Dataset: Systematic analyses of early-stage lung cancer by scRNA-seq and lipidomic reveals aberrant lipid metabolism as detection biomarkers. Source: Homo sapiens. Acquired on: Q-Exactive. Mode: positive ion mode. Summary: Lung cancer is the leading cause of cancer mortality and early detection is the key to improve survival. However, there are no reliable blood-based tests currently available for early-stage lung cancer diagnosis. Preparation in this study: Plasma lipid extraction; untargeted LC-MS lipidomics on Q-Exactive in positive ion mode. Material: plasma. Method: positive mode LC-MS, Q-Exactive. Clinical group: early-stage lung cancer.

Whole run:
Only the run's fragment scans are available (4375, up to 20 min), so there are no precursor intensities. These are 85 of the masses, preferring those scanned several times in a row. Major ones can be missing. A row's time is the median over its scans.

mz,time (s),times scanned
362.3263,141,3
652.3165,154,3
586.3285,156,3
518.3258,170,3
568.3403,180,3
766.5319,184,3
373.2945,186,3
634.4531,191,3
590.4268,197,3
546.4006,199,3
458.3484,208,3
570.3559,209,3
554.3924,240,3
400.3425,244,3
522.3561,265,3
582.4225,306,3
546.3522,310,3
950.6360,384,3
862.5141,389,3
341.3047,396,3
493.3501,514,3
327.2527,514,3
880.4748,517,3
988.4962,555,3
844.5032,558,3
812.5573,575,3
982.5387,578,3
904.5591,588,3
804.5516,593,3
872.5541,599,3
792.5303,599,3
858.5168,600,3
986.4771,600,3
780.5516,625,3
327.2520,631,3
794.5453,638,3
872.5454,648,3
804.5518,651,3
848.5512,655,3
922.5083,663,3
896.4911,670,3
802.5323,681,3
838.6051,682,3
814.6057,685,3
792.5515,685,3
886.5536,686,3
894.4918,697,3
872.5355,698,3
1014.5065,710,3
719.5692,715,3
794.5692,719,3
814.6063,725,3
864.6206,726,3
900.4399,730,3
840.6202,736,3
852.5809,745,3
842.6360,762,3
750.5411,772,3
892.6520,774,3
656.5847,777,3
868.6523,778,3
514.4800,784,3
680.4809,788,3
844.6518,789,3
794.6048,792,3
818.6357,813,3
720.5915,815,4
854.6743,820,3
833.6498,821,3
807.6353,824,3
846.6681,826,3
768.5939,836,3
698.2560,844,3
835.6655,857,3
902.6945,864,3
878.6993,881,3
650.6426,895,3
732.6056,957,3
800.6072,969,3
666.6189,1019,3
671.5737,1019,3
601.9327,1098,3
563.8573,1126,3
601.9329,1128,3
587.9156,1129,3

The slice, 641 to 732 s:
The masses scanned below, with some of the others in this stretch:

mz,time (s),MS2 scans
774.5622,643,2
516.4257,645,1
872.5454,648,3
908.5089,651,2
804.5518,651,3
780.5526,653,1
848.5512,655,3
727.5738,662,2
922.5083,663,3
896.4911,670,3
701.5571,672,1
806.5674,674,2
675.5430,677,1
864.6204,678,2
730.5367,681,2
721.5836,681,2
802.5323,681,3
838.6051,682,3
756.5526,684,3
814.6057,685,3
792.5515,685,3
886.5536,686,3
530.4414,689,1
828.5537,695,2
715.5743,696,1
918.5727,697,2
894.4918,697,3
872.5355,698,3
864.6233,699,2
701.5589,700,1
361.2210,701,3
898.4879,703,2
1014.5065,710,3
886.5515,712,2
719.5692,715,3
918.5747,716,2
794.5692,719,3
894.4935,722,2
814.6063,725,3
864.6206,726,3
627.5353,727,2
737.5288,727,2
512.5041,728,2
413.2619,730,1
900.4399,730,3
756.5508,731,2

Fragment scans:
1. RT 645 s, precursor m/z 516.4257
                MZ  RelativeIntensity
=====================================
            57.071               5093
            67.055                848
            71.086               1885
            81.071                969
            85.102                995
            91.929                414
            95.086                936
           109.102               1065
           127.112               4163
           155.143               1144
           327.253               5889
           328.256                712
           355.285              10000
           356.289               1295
Ion C29H58NO6+, likely [M+NH4]+ of C29H54O6; structure open. (p = 0.98). Likely class: Glycerolipids.
Annotated peaks: 57.071 C4H9+; 67.055 C5H7+; 71.086 C5H11+; 81.071 C6H9+; 85.102 C6H13+; 95.086 C7H11+; 109.102 C8H13+; 127.112 C8H15O+; 155.143 C10H19O+; 327.253 C19H35O4+; 355.285 C21H39O4+

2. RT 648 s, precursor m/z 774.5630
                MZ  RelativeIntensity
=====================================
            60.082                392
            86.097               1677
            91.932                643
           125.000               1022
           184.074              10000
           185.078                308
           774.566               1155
Ion formula C42H81NO9P+; adduct and structure open. (p = 0.95). Likely class: Glycerophospholipids.
Annotated peaks: 86.097 C5H12N+; 125.000 C2H6O4P+; 184.074 C5H15NO4P+; 774.566 C42H81NO9P+ precursor

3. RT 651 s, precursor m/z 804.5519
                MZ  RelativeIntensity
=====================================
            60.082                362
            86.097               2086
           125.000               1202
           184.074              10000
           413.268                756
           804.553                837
phosphatidylcholine; PC 38:7; C46H78NO8P; [M+H]+.
Annotated peaks: 86.097 C5H12N+; 125.000 C2H6O4P+; 184.074 C5H15NO4P+; 804.553 C46H79NO8P+ precursor

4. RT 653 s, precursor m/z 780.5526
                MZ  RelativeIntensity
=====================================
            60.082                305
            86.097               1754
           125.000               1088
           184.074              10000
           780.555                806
PC 36:5, C44H78NO8P, [M+H]+; phosphatidylcholine by its class-specific fragments.
Annotated peaks: 86.097 C5H12N+; 125.000 C2H6O4P+; 184.074 C5H15NO4P+; 780.555 C44H79NO8P+ precursor

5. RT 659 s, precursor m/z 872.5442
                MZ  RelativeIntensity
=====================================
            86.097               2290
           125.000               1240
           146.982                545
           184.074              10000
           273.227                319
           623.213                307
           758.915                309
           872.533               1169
Ion formula C47H80NNaO10P+; adduct and structure open. This ion alone may not settle the call. (p = 0.91).
Annotated peaks: 86.097 C5H12N+; 146.982 C2H5NaO4P+

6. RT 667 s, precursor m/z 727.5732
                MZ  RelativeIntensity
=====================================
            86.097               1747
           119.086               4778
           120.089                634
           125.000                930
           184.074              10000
sphingomyelin; SM 36:3;O2; C41H79N2O6P; [M+H]+.
Annotated peaks: 86.097 C5H12N+; 119.086 C9H11+; 184.074 C5H15NO4P+

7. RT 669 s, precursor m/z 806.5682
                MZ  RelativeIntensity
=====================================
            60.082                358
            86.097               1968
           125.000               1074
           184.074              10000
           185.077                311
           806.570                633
[M+H]+ of PC 38:6, C46H80NO8P (rule-based lipid annotation).
Annotated peaks: 86.097 C5H12N+; 125.000 C2H6O4P+; 184.074 C5H15NO4P+; 806.570 C46H81NO8P+ precursor

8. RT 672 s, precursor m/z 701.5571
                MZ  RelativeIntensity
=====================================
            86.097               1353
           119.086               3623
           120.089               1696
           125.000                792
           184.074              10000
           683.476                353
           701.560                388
sphingomyelin; SM 34:2;O2; C39H77N2O6P; [M+H]+. Only the total of carbons and double bonds is known.
Annotated peaks: 86.097 C5H12N+; 119.086 C9H11+; 184.074 C5H15NO4P+; 701.560 C39H78N2O6P+ precursor

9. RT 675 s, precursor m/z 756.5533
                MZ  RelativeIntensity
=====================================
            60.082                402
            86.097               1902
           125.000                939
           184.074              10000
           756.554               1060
phosphatidylcholine; PC 34:3; C42H78NO8P; [M+H]+. Only the total of carbons and double bonds is known.
Annotated peaks: 60.082 C3H10N+; 86.097 C5H12N+; 125.000 C2H6O4P+; 184.074 C5H15NO4P+; 756.554 C42H79NO8P+ precursor

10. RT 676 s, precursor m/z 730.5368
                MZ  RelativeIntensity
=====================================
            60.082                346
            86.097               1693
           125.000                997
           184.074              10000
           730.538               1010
Fragments are those of a phosphatidylcholine. Mass fits PC 32:2, C40H76NO8P, as [M+H]+. Only the total of carbons and double bonds is known.
Annotated peaks: 86.097 C5H12N+; 125.000 C2H6O4P+; 184.074 C5H15NO4P+; 730.538 C40H77NO8P+ precursor

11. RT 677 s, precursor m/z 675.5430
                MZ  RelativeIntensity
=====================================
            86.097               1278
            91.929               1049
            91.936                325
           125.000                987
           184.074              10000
Fragments are those of a sphingomyelin. Mass fits SM 32:1;O2, C37H75N2O6P, as [M+H]+.
Annotated peaks: 86.097 C5H12N+; 184.074 C5H15NO4P+

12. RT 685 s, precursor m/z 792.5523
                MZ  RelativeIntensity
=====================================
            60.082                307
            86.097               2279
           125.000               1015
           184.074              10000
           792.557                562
Ion formula C45H79NO8P+; adduct and structure open. (p = 0.99). Likely class: Glycerophospholipids.
Annotated peaks: 86.097 C5H12N+; 125.000 C2H6O4P+; 184.074 C5H15NO4P+; 792.557 C45H79NO8P+ precursor

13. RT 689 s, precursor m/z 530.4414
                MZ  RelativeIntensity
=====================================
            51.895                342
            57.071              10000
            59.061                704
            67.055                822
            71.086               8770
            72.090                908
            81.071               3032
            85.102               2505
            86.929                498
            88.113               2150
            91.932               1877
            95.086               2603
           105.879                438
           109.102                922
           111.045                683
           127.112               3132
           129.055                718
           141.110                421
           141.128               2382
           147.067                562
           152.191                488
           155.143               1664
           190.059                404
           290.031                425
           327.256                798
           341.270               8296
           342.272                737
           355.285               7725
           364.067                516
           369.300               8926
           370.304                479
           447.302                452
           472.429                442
Ion formula C30H60NO6+; adduct and structure open. (p = 1.00). Likely class: Glycerolipids.
Annotated peaks: 57.071 C4H9+; 67.055 C5H7+; 71.086 C5H11+; 81.071 C6H9+; 85.102 C6H13+; 95.086 C7H11+; 109.102 C8H13+; 111.045 C6H7O2+; 127.112 C8H15O+; 129.055 C6H9O3+; 141.128 C9H17O+; 147.067 C6H11O4+; 155.143 C10H19O+; 327.256 C19H35O4+; 341.270 C20H37O4+; 355.285 C21H39O4+; 369.300 C22H41O4+

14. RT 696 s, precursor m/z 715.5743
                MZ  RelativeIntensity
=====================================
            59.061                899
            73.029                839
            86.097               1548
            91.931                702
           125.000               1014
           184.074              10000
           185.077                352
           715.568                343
SM 35:2;O2, C40H79N2O6P, [M+H]+; sphingomyelin by its class-specific fragments. Sum composition; the individual chains are not resolved.
Annotated peaks: 59.061 C2H7N2+; 73.029 C3H5O2+; 86.097 C5H12N+; 184.074 C5H15NO4P+

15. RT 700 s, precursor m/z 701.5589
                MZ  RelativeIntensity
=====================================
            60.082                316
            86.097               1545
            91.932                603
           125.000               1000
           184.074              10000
sphingomyelin; SM 34:2;O2; C39H77N2O6P; [M+H]+.
Annotated peaks: 86.097 C5H12N+; 184.074 C5H15NO4P+

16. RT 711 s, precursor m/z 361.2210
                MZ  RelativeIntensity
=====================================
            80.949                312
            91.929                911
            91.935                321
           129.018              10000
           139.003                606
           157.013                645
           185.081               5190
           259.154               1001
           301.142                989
[M+H]+ of C18H32O7; probably Tributyl citrate, CCCCOC(=O)CC(O)(CC(=O)OCCCC)C(=O)OCCCC or a near isomer. (p = 0.89). Likely class: Carboxylic acids and derivatives.
Annotated peaks: 129.018 C5H5O4+; 157.013 C6H5O5+; 185.081 C9H13O4+; 259.154 C13H23O5+
Structure candidates for C18H32O7 [M+H]+, most likely first: Tributyl citrate, CCCCOC(=O)CC(O)(CC(=O)OCCCC)C(=O)OCCCC 44%; tris(2-methylpropyl) 2-hydroxypropane-1,2,3-tricarboxylate, CC(C)COC(=O)CC(O)(CC(=O)OCC(C)C)C(=O)OCC(C)C 5%; other 51%

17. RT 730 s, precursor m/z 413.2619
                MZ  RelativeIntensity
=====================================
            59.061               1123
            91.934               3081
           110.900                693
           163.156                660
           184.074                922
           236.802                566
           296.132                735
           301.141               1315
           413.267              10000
Fragments with one fitting formula: 163.156 C6H19N4O+, 59.061 C2H7N2+.

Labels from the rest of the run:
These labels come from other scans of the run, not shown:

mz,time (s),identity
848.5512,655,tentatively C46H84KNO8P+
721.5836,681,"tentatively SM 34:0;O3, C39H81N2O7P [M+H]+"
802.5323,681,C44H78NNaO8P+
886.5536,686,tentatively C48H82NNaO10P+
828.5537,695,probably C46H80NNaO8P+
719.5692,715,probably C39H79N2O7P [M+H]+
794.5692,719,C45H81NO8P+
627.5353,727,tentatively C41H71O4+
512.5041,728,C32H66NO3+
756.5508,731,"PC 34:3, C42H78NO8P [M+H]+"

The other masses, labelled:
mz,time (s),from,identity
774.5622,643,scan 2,C42H81NO9P+
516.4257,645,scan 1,probably C29H54O6 [M+NH4]+
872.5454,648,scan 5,probably C47H80NNaO10P+
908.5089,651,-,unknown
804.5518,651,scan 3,"PC 38:7, C46H78NO8P [M+H]+"
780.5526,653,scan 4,"PC 36:5, C44H78NO8P [M+H]+"
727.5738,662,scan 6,"SM 36:3;O2, C41H79N2O6P [M+H]+"
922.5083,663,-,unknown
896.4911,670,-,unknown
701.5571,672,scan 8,"SM 34:2;O2, C39H77N2O6P [M+H]+"
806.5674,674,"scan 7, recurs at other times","PC 38:6, C46H80NO8P [M+H]+ (perhaps background, or a peak's tail)"
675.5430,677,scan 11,"SM 32:1;O2, C37H75N2O6P [M+H]+"
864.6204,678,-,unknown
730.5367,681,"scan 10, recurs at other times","PC 32:2, C40H76NO8P [M+H]+ (perhaps background, or a peak's tail)"
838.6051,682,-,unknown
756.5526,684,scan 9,"PC 34:3, C42H78NO8P [M+H]+"
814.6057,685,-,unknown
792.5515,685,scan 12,C45H79NO8P+
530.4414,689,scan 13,C30H60NO6+
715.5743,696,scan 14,"SM 35:2;O2, C40H79N2O6P [M+H]+"
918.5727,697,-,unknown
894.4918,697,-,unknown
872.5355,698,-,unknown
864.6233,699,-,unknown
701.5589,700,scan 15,"SM 34:2;O2, C39H77N2O6P [M+H]+"
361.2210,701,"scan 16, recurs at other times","likely Tributyl citrate or an isomer, C18H32O7 [M+H]+, usually a lab contaminant (perhaps background, or a peak's tail)"
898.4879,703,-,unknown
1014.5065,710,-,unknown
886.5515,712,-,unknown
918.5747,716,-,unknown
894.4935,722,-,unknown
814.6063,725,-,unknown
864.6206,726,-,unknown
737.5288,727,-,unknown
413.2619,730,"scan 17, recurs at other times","unknown (perhaps background, or a peak's tail)"
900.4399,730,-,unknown